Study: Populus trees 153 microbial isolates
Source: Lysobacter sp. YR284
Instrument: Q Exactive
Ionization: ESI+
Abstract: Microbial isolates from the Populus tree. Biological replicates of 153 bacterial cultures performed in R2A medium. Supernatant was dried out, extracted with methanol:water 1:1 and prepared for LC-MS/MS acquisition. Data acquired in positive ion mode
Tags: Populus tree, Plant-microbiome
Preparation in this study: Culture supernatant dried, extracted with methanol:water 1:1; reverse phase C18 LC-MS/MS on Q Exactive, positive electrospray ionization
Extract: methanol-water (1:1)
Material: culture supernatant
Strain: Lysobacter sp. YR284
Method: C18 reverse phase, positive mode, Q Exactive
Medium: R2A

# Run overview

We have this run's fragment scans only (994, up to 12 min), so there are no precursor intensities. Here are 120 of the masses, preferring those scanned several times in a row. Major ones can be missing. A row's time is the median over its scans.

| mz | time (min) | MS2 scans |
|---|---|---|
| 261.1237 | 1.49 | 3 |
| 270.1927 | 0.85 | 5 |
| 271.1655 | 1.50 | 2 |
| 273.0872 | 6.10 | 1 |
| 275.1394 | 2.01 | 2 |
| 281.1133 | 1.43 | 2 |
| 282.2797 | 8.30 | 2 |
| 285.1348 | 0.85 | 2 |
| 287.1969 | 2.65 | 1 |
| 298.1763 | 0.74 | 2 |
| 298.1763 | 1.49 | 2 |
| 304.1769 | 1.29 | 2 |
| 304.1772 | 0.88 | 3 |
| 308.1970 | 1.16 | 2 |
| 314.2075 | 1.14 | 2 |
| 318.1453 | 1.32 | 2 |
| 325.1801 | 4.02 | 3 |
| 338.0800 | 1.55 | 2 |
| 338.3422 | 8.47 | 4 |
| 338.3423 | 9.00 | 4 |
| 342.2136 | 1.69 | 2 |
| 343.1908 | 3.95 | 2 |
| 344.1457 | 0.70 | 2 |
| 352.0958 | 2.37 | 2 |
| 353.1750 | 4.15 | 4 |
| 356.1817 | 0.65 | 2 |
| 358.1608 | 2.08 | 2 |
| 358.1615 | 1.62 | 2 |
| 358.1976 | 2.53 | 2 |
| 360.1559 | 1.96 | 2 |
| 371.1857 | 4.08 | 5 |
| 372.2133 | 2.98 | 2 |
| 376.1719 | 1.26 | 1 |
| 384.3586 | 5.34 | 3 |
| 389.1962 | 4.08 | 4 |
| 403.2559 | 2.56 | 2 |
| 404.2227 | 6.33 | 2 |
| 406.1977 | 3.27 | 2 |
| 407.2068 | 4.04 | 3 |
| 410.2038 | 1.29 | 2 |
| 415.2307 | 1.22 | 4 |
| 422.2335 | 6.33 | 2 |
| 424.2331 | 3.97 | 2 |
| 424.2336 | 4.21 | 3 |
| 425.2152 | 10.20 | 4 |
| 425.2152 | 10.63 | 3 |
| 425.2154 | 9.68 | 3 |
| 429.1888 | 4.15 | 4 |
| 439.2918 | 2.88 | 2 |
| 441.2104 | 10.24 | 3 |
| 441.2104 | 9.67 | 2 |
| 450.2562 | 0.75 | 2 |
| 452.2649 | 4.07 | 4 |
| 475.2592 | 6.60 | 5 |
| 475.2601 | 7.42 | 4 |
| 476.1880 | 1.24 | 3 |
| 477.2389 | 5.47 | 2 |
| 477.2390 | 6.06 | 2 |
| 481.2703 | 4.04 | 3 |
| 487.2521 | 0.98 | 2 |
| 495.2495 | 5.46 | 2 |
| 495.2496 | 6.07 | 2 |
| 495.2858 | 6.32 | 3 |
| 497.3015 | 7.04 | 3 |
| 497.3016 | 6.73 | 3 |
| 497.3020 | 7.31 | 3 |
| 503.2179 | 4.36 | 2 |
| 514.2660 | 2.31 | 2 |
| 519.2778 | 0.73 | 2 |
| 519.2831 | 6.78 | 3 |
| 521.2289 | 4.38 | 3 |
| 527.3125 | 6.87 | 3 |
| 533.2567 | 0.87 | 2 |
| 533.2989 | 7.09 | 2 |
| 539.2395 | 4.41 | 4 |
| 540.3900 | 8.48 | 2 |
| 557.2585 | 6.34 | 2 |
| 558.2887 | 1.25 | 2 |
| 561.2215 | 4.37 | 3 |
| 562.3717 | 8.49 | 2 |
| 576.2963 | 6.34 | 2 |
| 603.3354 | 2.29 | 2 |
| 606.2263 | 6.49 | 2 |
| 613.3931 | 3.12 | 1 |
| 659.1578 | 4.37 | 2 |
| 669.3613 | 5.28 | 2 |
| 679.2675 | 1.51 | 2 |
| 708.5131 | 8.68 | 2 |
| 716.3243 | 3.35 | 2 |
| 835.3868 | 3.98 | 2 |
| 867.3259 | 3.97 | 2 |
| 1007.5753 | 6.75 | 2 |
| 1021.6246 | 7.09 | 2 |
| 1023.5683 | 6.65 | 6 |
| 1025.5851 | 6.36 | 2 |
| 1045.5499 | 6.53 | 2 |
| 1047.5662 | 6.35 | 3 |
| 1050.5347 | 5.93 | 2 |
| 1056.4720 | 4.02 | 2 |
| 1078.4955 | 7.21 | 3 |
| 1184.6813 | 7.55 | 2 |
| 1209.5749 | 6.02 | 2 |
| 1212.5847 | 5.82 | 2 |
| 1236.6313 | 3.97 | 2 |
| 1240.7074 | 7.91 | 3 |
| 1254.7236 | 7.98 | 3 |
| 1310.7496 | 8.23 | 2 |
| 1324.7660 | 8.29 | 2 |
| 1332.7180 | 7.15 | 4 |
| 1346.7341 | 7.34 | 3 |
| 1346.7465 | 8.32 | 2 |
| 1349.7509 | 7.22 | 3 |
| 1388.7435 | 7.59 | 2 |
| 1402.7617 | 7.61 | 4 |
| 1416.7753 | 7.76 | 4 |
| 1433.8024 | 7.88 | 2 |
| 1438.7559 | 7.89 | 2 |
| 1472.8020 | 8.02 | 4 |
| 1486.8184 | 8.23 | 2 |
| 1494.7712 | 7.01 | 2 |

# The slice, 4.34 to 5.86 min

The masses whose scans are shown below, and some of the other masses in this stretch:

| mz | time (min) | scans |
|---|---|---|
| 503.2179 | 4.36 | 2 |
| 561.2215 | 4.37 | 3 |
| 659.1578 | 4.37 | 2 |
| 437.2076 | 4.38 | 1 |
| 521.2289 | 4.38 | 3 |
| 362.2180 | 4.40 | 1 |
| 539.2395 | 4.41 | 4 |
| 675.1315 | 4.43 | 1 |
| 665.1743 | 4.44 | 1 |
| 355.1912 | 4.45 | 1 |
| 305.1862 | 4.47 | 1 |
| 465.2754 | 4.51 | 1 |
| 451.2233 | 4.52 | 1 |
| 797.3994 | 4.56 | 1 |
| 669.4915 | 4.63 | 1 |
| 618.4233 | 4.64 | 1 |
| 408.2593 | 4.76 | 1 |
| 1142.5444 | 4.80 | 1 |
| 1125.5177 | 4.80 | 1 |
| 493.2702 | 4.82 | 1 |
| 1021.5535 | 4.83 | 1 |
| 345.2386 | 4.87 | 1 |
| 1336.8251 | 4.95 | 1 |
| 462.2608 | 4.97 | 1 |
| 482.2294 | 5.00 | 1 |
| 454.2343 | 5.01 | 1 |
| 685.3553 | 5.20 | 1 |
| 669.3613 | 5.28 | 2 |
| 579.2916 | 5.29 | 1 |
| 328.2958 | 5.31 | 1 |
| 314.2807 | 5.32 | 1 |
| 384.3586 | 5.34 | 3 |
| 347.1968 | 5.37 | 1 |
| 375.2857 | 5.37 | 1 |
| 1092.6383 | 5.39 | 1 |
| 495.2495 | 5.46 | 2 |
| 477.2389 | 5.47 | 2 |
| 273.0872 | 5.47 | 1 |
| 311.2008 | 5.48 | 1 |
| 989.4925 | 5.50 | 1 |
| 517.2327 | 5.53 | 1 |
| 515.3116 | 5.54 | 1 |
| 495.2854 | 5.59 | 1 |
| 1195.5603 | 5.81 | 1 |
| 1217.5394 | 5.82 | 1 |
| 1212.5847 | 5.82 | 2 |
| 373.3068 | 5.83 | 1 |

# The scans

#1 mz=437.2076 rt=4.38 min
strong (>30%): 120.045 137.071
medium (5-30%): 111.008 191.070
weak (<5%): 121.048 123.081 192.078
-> Formula candidates: C25H29N2O5+, score 0.86. If right, neutral C25H28N2O5, [M+H]+. If C25H29N2O5+: fragments: 191.070 C11H11O3+, 137.071 C7H9N2O+, 120.045 C7H6NO+, 111.008 C5H3O3+.

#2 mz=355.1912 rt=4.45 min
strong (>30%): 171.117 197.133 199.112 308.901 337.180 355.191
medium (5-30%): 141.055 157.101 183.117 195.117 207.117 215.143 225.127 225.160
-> Ion formula probably C22H27O4+.
Peak assignments: m/z 141.055 C7H9O3+; m/z 157.101 C12H13+; m/z 171.117 C13H15+; m/z 183.117 C14H15+; m/z 195.117 C15H15+; m/z 197.133 C15H17+; m/z 199.112 C14H15O+; m/z 207.117 C16H15+; m/z 215.143 C15H19O+; m/z 225.127 C16H17O+; m/z 337.180 C22H25O3+ loss of H2O; m/z 355.191 C22H27O4+ (precursor)

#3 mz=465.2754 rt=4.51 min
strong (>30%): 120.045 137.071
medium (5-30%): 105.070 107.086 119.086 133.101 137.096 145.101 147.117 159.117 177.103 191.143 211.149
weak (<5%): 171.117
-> Ion formula probably C28H37N2O4+.
Peak assignments: m/z 105.070 C8H9+; m/z 107.086 C8H11+; m/z 119.086 C9H11+; m/z 120.045 C7H6NO+; m/z 133.101 C10H13+; m/z 137.071 C7H9N2O+; m/z 137.096 C9H13O+; m/z 145.101 C11H13+; m/z 147.117 C11H15+; m/z 159.117 C12H15+; m/z 171.117 C13H15+; m/z 177.103 C10H13N2O+; m/z 191.143 C13H19O+; m/z 211.149 C16H19+

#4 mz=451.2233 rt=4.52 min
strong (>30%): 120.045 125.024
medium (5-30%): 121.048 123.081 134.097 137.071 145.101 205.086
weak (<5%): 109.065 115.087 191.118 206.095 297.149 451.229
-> Ion formula probably C26H31N2O5+.
Possible structures for C26H30N2O5 [M+H]+ (probability): CCCCCCn1c(=O)c(C(=O)Nc2ccc(C(=O)OCCC)cc2)c(O)c2ccccc21 0.10; other 0.90
Peak assignments: m/z 109.065 C7H9O+; m/z 120.045 C7H6NO+; m/z 123.081 C8H11O+; m/z 125.024 C6H5O3+; m/z 134.097 C9H12N+; m/z 137.071 C7H9N2O+; m/z 145.101 C11H13+; m/z 205.086 C12H13O3+

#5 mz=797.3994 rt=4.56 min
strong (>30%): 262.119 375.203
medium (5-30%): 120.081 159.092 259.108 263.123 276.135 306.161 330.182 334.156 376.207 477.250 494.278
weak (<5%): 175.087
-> Ion C42H53N8O8+, likely [M+H]+ of C42H52N8O8; structure open. Class: Polypeptides.
Peak assignments: m/z 120.081 C8H10N+; m/z 159.092 C10H11N2+; m/z 175.087 C10H11N2O+; m/z 259.108 C14H15N2O3+; m/z 262.119 C13H16N3O3+; m/z 276.135 C14H18N3O3+; m/z 306.161 C19H20N3O+; m/z 330.182 C18H24N3O3+; m/z 334.156 C20H20N3O2+; m/z 494.278 C27H36N5O4+

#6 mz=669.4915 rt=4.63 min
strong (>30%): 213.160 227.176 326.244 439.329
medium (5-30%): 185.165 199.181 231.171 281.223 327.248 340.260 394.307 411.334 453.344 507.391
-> Ion C34H65N6O7+, likely [M+H]+ of C34H64N6O7; structure open.
Peak assignments: m/z 185.165 C10H21N2O+; m/z 199.181 C11H23N2O+; m/z 213.160 C11H21N2O2+; m/z 227.176 C12H23N2O2+; m/z 231.171 C11H23N2O3+; m/z 281.223 C16H29N2O2+; m/z 326.244 C17H32N3O3+; m/z 340.260 C18H34N3O3+; m/z 394.307 C22H40N3O3+; m/z 411.334 C22H43N4O3+; m/z 439.329 C23H43N4O4+; m/z 453.344 C24H45N4O4+; m/z 507.391 C28H51N4O4+

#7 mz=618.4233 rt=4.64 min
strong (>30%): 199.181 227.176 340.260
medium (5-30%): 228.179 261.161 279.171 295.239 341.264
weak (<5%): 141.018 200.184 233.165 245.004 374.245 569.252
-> Ion C33H56N5O6+, likely [M+H]+ of C33H55N5O6; structure open.
Peak assignments: m/z 199.181 C11H23N2O+; m/z 227.176 C12H23N2O2+; m/z 233.165 C14H21N2O+; m/z 261.161 C15H21N2O2+; m/z 279.171 C15H23N2O3+; m/z 295.239 C17H31N2O2+; m/z 340.260 C18H34N3O3+; m/z 374.245 C21H32N3O3+

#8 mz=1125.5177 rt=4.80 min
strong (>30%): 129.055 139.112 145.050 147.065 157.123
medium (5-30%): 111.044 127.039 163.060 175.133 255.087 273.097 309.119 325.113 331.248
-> Low-mass fragments fit 163.060 C6H11O5+, 157.123 C9H17O2+, 147.065 C6H11O4+, 145.050 C6H9O4+, 139.112 C9H15O+, 129.055 C6H9O3+, 127.039 C6H7O3+, 111.044 C6H7O2+. Commonly read as 163.060 (hexose oxonium), though other structures fit.

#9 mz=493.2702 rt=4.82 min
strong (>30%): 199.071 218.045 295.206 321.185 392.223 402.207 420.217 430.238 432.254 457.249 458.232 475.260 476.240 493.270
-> Ion formula C29H37N2O5+; adduct and structure open.
Peak assignments: m/z 199.071 C8H11N2O4+; m/z 218.045 C11H8NO4+; m/z 295.206 C21H27O+; m/z 321.185 C22H25O2+; m/z 392.223 C25H30NO3+; m/z 402.207 C26H28NO3+ loss of C3H9NO2; m/z 420.217 C26H30NO4+ loss of C3H7NO; m/z 430.238 C28H32NO3+ loss of CH5NO2; m/z 432.254 C28H34NO3+ loss of CH3NO2; m/z 457.249 C29H33N2O3+ loss of 2 H2O; m/z 458.232 C29H32NO4+ loss of H2O + NH3; m/z 475.260 C29H35N2O4+ loss of H2O; m/z 493.270 C29H37N2O5+ (precursor)

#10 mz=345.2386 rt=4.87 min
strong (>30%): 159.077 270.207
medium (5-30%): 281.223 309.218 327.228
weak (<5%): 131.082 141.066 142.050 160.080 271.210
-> Ion C17H33N2O5+, likely [M+H]+ of C17H32N2O5; structure open. Class: Carboxylic acids and derivatives.
Peak assignments: m/z 159.077 C6H11N2O3+; m/z 270.207 C15H28NO3+ loss of C2H5NO2; m/z 281.223 C16H29N2O2+ loss of CH2O2 + H2O; m/z 309.218 C17H29N2O3+ loss of 2 H2O; m/z 327.228 C17H31N2O4+ loss of H2O

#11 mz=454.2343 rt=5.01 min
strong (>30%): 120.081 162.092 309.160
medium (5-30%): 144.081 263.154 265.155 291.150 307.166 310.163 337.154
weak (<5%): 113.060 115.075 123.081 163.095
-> Ion C25H32N3O5+, likely [M+H]+ of C25H31N3O5; structure open. Class: Carboxylic acids and derivatives.
Possible structures for C25H31N3O5 [M+H]+ (probability): CC(C)C(NC(=O)C(Cc1ccccc1)NC(=O)C(Cc1ccccc1)NCC=O)C(=O)O (in silico) 0.13; CC(=O)NC(Cc1ccccc1)C(=O)NC(Cc1ccccc1)C(=O)NC(C(=O)O)C(C)C (in silico) 0.04; other 0.83
Peak assignments: m/z 120.081 C8H10N+; m/z 144.081 C10H10N+; m/z 162.092 C10H12NO+; m/z 263.154 C18H19N2+; m/z 265.155 C14H21N2O3+; m/z 291.150 C19H19N2O+; m/z 307.166 C16H23N2O4+; m/z 309.160 C19H21N2O2+; m/z 337.154 C20H21N2O3+

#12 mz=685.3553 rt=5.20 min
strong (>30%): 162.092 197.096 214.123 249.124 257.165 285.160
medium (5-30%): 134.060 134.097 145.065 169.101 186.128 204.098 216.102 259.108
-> Low-mass fragments fit 169.101 C13H13+, 134.097 C9H12N+. Formula candidates: C33H53N2O13+, score 0.17.

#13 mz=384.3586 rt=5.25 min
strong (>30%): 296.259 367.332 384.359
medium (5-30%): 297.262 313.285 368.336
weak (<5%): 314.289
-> Ion C22H46N3O2+, likely [M+H]+ of C22H45N3O2; structure open.
Peak assignments: m/z 296.259 C18H34NO2+ loss of C4H12N2; m/z 313.285 C18H37N2O2+ loss of C4H9N; m/z 367.332 C22H43N2O2+ loss of NH3; m/z 384.359 C22H46N3O2+ (precursor)

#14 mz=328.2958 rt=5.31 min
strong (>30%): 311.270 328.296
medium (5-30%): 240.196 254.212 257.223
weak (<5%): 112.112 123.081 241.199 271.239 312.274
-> Ion formula probably C18H38N3O2+.
Peak assignments: m/z 240.196 C14H26NO2+ loss of C4H12N2; m/z 254.212 C15H28NO2+ loss of C3H10N2; m/z 257.223 C14H29N2O2+ loss of C4H9N; m/z 271.239 C15H31N2O2+ loss of C3H7N; m/z 311.270 C18H35N2O2+ loss of NH3; m/z 328.296 C18H38N3O2+ (precursor)

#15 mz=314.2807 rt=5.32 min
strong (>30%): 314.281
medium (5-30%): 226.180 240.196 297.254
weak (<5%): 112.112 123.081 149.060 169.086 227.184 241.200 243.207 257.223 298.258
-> Ion C17H36N3O2+, likely [M+H]+ of C17H35N3O2; structure open.
Possible structures for C17H35N3O2 [M+H]+ (probability): CCCC(=O)CCCCCC(=O)NCCCNCCCCN (in silico) 0.11; other 0.89
Peak assignments: m/z 226.180 C13H24NO2+ loss of C4H12N2; m/z 240.196 C14H26NO2+ loss of C3H10N2; m/z 243.207 C13H27N2O2+ loss of C4H9N; m/z 257.223 C14H29N2O2+ loss of C3H7N; m/z 297.254 C17H33N2O2+ loss of NH3; m/z 314.281 C17H36N3O2+ (precursor)

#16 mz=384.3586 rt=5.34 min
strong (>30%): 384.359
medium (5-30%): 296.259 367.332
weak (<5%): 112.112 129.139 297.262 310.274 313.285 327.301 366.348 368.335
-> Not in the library, but it fragments like FA 16:1 amide of spermidine offset by +1.9793 = +O -CH2. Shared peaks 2, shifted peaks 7. That gives C22H45N3O2 ([M+H]+). The scaffold is a hypothesis.
Peak assignments: m/z 112.112 C7H14N+; m/z 129.139 C7H17N2+; m/z 296.259 C18H34NO2+ loss of C4H12N2; m/z 310.274 C19H36NO2+ loss of C3H10N2; m/z 313.285 C18H37N2O2+ loss of C4H9N; m/z 327.301 C19H39N2O2+ loss of C3H7N; m/z 367.332 C22H43N2O2+ loss of NH3; m/z 384.359 C22H46N3O2+ (precursor)

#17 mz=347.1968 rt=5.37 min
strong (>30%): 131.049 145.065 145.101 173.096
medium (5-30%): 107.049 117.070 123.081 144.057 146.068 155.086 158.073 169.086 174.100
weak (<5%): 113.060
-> Ion C19H27N2O4+, likely [M+H]+ of C19H26N2O4; structure open.
Peak assignments: m/z 107.049 C7H7O+; m/z 113.060 C6H9O2+; m/z 117.070 C9H9+; m/z 123.081 C8H11O+; m/z 131.049 C9H7O+; m/z 144.057 C10H8O+•; m/z 145.065 C10H9O+; m/z 145.101 C11H13+; m/z 155.086 C12H11+; m/z 158.073 C11H10O+•; m/z 169.086 C9H13O3+; m/z 173.096 C12H13O+

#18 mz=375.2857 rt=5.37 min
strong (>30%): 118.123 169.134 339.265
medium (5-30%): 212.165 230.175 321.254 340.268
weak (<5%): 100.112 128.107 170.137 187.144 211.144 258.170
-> Ion C19H39N2O5+, likely [M+H]+ of C19H38N2O5; structure open. Class: Carboxylic acids and derivatives.
Possible structures for C19H38N2O5 [M+H]+ (probability): CCCCCCCC(O)CC(=O)NC(CO)C(=O)NC(CO)CC(C)C 0.44; other 0.56
Peak assignments: m/z 100.112 C6H14N+; m/z 118.123 C6H16NO+; m/z 169.134 C9H17N2O+; m/z 187.144 C9H19N2O2+; m/z 212.165 C12H22NO2+; m/z 230.175 C12H24NO3+; m/z 321.254 C19H33N2O2+ loss of 3 H2O; m/z 339.265 C19H35N2O3+ loss of 2 H2O

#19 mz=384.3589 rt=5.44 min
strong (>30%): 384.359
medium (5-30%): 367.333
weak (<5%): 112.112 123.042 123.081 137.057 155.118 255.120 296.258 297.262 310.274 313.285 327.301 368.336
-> Ion C22H46N3O2+, likely [M+H]+ of C22H45N3O2; structure open.
Peak assignments: m/z 112.112 C7H14N+; m/z 123.081 C8H11O+; m/z 296.258 C18H34NO2+ loss of C4H12N2; m/z 310.274 C19H36NO2+ loss of C3H10N2; m/z 313.285 C18H37N2O2+ loss of C4H9N; m/z 327.301 C19H39N2O2+ loss of C3H7N; m/z 367.333 C22H43N2O2+ loss of NH3; m/z 384.359 C22H46N3O2+ (precursor)

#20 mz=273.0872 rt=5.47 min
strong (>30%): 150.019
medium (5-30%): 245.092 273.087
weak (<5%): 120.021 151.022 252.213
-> Ion formula C14H13N2O4+; adduct and structure open.
Peak assignments: m/z 150.019 C7H4NO3+; m/z 245.092 C13H13N2O3+ loss of CO; m/z 273.087 C14H13N2O4+ (precursor)

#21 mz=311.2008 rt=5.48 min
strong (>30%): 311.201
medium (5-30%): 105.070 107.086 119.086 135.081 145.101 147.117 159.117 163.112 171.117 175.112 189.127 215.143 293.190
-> Ion formula C21H27O2+; adduct and structure open.
Peak assignments: m/z 105.070 C8H9+; m/z 107.086 C8H11+; m/z 119.086 C9H11+; m/z 135.081 C9H11O+; m/z 145.101 C11H13+; m/z 147.117 C11H15+; m/z 159.117 C12H15+; m/z 163.112 C11H15O+; m/z 171.117 C13H15+; m/z 175.112 C12H15O+; m/z 189.127 C13H17O+; m/z 215.143 C15H19O+ loss of C6H8O; m/z 293.190 C21H25O+ loss of H2O; m/z 311.201 C21H27O2+ (precursor)

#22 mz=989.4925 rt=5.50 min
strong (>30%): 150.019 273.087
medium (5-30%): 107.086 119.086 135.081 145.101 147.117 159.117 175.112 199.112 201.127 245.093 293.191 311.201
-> Low-mass fragments fit 159.117 C12H15+, 147.117 C11H15+, 145.101 C11H13+, 135.081 C9H11O+, 119.086 C9H11+, 107.086 C8H11+.

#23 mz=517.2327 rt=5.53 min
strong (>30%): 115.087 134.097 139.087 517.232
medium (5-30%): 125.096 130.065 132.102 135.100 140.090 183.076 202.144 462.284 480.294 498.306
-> Ion formula probably C28H34N2NaO6+. Another ion of the same compound would help confirm this.
Peak assignments: m/z 115.087 C5H11N2O+; m/z 125.096 C8H13O+; m/z 130.065 C9H8N+; m/z 132.102 C6H14NO2+; m/z 134.097 C9H12N+; m/z 139.087 C7H11N2O+; m/z 183.076 C8H11N2O3+; m/z 202.144 C10H20NO3+; m/z 517.232 C28H34N2NaO6+ (precursor)

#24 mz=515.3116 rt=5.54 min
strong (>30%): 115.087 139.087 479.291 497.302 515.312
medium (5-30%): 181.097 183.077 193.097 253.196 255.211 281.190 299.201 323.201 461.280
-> Ion formula C29H43N2O6+; adduct and structure open.
Peak assignments: m/z 115.087 C5H11N2O+; m/z 139.087 C7H11N2O+; m/z 181.097 C9H13N2O2+; m/z 183.077 C8H11N2O3+; m/z 193.097 C10H13N2O2+; m/z 253.196 C19H25+; m/z 255.211 C19H27+; m/z 281.190 C20H25O+; m/z 299.201 C20H27O2+; m/z 323.201 C22H27O2+; m/z 461.280 C29H37N2O3+ loss of 3 H2O; m/z 479.291 C29H39N2O4+ loss of 2 H2O; m/z 497.302 C29H41N2O5+ loss of H2O; m/z 515.312 C29H43N2O6+ (precursor)

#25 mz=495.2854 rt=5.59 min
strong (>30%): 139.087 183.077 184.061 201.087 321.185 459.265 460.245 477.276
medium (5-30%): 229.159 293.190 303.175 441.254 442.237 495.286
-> Ion C29H39N2O5+, likely [M+H]+ of C29H38N2O5; structure open.
Peak assignments: m/z 139.087 C7H11N2O+; m/z 183.077 C8H11N2O3+; m/z 184.061 C8H10NO4+; m/z 201.087 C8H13N2O4+; m/z 229.159 C16H21O+; m/z 293.190 C21H25O+; m/z 303.175 C22H23O+; m/z 321.185 C22H25O2+; m/z 441.254 C29H33N2O2+ loss of 3 H2O; m/z 442.237 C29H32NO3+ loss of 2 H2O + NH3; m/z 459.265 C29H35N2O3+ loss of 2 H2O; m/z 477.276 C29H37N2O4+ loss of H2O; m/z 495.286 C29H39N2O5+ (precursor)

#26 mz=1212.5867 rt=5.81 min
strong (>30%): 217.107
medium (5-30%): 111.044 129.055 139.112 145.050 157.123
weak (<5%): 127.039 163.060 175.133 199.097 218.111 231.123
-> Low-mass fragments fit 157.123 C9H17O2+, 145.050 C6H9O4+, 139.112 C9H15O+, 129.055 C6H9O3+, 111.044 C6H7O2+.

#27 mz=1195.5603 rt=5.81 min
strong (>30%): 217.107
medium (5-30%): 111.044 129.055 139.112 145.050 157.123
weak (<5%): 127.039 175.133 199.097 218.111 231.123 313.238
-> Low-mass fragments fit 157.123 C9H17O2+, 145.050 C6H9O4+, 139.112 C9H15O+, 129.055 C6H9O3+, 111.044 C6H7O2+.

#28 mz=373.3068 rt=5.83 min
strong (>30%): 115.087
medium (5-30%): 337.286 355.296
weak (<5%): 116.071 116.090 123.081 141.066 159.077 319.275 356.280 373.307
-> Ion C20H41N2O4+, likely [M+H]+ of C20H40N2O4; structure open. Class: Carboxylic acids and derivatives.
Peak assignments: m/z 115.087 C5H11N2O+; m/z 116.071 C5H10NO2+; m/z 319.275 C20H35N2O+ loss of 3 H2O; m/z 337.286 C20H37N2O2+ loss of 2 H2O; m/z 355.296 C20H39N2O3+ loss of H2O; m/z 373.307 C20H41N2O4+ (precursor)

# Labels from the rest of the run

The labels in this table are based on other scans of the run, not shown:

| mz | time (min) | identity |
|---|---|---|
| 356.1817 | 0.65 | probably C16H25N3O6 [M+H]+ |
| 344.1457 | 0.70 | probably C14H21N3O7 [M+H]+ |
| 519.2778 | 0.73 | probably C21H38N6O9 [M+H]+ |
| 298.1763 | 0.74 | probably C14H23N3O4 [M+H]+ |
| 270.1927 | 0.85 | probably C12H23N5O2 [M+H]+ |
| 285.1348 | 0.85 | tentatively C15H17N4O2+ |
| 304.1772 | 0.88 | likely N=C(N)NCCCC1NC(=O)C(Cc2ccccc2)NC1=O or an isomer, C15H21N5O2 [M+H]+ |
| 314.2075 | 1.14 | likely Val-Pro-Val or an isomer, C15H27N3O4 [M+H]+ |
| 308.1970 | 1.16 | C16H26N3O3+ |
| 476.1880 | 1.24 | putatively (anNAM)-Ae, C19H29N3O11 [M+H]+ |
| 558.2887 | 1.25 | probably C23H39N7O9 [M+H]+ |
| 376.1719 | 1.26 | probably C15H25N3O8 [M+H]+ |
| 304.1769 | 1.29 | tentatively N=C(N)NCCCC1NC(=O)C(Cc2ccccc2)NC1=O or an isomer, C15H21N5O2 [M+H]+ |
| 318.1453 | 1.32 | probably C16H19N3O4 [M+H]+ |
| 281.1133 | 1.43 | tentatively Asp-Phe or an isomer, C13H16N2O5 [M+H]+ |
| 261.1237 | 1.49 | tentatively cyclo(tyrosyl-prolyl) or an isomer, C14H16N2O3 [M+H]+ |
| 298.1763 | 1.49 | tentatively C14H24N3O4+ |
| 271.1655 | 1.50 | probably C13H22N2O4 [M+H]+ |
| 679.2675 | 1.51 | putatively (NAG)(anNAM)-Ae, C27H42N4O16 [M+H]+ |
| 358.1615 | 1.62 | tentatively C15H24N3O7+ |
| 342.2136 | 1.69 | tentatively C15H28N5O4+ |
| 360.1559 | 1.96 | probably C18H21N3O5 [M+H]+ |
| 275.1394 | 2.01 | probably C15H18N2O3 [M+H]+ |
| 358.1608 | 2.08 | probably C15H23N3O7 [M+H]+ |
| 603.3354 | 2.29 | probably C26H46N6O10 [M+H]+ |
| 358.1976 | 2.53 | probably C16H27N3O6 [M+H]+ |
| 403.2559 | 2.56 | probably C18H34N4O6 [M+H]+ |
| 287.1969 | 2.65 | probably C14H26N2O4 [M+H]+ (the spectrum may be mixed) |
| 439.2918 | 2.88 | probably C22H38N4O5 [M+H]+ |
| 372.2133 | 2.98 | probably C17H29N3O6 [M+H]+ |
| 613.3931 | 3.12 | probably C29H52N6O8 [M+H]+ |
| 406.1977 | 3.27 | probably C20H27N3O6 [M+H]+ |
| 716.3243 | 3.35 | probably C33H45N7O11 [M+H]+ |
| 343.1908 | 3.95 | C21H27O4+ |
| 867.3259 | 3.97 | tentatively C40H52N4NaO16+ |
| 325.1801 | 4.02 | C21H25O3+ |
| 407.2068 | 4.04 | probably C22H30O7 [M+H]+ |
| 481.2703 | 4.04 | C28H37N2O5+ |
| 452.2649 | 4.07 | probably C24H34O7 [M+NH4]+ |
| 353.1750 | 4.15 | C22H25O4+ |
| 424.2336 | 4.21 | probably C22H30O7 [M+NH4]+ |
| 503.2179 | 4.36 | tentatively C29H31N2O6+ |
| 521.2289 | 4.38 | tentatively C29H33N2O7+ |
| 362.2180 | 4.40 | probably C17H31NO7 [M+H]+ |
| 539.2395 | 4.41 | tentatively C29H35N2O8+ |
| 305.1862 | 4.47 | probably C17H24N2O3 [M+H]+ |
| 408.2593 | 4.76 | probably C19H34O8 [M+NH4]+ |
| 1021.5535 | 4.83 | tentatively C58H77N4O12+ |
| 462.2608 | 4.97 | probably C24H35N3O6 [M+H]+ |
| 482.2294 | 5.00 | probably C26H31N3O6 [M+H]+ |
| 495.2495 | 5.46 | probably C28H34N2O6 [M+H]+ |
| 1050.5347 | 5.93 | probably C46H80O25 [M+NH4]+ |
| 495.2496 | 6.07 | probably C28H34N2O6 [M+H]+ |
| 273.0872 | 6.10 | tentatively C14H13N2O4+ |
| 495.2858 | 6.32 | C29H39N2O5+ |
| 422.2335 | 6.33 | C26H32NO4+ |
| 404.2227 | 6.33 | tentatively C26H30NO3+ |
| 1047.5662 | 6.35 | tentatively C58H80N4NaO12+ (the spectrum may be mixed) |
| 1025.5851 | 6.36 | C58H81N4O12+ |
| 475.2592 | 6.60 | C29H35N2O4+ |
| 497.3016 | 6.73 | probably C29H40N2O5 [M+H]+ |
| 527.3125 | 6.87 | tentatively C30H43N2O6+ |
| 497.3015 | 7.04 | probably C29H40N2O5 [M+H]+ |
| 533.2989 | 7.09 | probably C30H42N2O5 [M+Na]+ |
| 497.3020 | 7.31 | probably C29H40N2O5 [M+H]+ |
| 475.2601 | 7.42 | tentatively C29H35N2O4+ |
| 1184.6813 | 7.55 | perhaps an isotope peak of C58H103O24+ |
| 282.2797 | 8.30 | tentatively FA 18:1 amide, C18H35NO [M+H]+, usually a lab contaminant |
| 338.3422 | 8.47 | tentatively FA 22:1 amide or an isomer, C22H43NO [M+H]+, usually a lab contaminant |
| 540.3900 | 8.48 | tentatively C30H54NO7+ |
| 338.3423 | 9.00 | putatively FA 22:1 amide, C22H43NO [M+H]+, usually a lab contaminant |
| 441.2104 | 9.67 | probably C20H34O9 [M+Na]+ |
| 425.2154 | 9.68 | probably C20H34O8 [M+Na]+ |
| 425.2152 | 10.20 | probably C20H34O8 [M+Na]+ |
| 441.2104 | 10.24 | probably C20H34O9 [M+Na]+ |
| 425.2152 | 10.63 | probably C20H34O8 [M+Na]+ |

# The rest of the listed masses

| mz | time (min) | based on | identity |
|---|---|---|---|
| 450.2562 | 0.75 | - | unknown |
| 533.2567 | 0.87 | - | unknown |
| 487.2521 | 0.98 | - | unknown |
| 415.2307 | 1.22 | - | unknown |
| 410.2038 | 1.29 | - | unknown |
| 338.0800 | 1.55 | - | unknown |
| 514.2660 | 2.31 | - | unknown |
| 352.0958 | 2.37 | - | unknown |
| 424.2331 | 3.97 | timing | probably [M+NH4]+ of the molecule that gives 407.2068 (C22H30O7) |
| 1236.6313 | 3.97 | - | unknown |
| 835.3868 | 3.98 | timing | probably [2M+Na]+ of the molecule that gives 407.2068 (C22H30O7) |
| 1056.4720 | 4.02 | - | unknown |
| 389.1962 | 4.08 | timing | probably [M+H-H2O]+ of the molecule that gives 407.2068 (C22H30O7) |
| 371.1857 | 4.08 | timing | probably [M+H-2H2O]+ of the molecule that gives 407.2068 (C22H30O7) |
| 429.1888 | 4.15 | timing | probably [M+Na]+ of the molecule that gives 424.2336 (C22H30O7) |
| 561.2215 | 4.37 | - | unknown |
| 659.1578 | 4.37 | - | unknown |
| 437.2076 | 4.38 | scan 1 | unknown |
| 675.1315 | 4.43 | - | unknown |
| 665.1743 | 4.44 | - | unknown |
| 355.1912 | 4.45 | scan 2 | tentatively C22H27O4+ |
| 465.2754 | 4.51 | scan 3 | tentatively C28H37N2O4+ |
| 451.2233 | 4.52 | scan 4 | tentatively C26H31N2O5+ |
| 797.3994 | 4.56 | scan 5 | probably C42H52N8O8 [M+H]+ |
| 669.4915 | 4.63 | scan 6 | probably C34H64N6O7 [M+H]+ |
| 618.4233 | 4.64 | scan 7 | probably C33H55N5O6 [M+H]+ |
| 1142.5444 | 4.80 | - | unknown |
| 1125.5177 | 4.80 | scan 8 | unknown |
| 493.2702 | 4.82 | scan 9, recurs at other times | C29H37N2O5+ (perhaps background, or a peak's tail) |
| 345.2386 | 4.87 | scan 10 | probably C17H32N2O5 [M+H]+ |
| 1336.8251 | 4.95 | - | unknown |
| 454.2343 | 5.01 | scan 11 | probably C25H31N3O5 [M+H]+ |
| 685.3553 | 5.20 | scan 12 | unknown |
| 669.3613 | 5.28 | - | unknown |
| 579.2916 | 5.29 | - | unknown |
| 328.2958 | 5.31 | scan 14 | tentatively C18H38N3O2+ |
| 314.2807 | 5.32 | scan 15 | probably C17H35N3O2 [M+H]+ |
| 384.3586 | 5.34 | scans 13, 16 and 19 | probably C22H45N3O2 [M+H]+ |
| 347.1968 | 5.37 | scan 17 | probably C19H26N2O4 [M+H]+ |
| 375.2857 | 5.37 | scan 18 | probably C19H38N2O5 [M+H]+ |
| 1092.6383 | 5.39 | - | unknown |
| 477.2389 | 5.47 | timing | probably [M+H-H2O]+ of the molecule that gives 495.2495 (C28H34N2O6) |
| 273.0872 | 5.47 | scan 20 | C14H13N2O4+ |
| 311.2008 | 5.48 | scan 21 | C21H27O2+ |
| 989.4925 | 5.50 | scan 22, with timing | probably [2M+H]+ of the molecule that gives 495.2495 (C28H34N2O6) |
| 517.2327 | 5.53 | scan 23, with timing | probably [M+Na]+ of the molecule that gives 495.2495 (C28H34N2O6) |
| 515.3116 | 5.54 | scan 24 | C29H43N2O6+ |
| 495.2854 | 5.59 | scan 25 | probably C29H38N2O5 [M+H]+ |
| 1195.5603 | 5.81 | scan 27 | unknown |
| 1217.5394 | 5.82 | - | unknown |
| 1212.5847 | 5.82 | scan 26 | unknown |
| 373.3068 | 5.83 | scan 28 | probably C20H40N2O4 [M+H]+ |
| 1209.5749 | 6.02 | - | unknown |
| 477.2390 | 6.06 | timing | probably [M+H-H2O]+ of the molecule that gives 495.2496 (C28H34N2O6) |
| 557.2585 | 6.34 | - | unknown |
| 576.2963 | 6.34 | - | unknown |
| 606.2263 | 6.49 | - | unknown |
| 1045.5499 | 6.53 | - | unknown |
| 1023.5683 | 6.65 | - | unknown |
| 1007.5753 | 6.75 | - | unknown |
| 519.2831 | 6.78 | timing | probably [M+Na]+ of the molecule that gives 497.3016 (C29H40N2O5) |
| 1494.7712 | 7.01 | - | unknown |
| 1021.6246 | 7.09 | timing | probably [2M+H]+ of the molecule that gives 533.2989 (C30H42N2O5) |
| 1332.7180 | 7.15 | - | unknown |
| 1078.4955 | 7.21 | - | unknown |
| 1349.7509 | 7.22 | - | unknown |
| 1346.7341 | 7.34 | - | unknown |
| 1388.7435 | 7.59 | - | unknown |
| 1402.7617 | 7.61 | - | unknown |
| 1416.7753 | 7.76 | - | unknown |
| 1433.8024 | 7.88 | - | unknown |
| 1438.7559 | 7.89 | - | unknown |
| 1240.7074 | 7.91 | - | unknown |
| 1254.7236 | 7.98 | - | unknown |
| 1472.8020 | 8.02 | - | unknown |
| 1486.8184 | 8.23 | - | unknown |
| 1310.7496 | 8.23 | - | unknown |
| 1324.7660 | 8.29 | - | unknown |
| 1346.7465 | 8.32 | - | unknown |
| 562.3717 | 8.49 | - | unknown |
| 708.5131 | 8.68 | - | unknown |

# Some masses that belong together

- At 4.04 min, 5 masses probably come from one molecule, C22H30O7: 407.2068 [M+H]+, 424.2331 [M+NH4]+, 389.1962 [M+H-H2O]+, 371.1857 [M+H-2H2O]+ and 835.3868 [2M+Na]+.
- At 4.21 min, 2 masses probably come from one molecule, C22H30O7: 424.2336 [M+NH4]+ and 429.1888 [M+Na]+.
- At 5.46 min, 4 masses probably come from one molecule, C28H34N2O6: 495.2495 [M+H]+, 517.2327 [M+Na]+, 477.2389 [M+H-H2O]+ and 989.4925 [2M+H]+.
- At 6.07 min, 2 masses probably come from one molecule, C28H34N2O6: 495.2496 [M+H]+ and 477.2390 [M+H-H2O]+.
- At 6.73 min, 2 masses probably come from one molecule, C29H40N2O5: 497.3016 [M+H]+ and 519.2831 [M+Na]+.
- At 7.09 min, 2 masses probably come from one molecule, C30H42N2O5: 533.2989 [M+Na]+ and 1021.6246 [2M+H]+.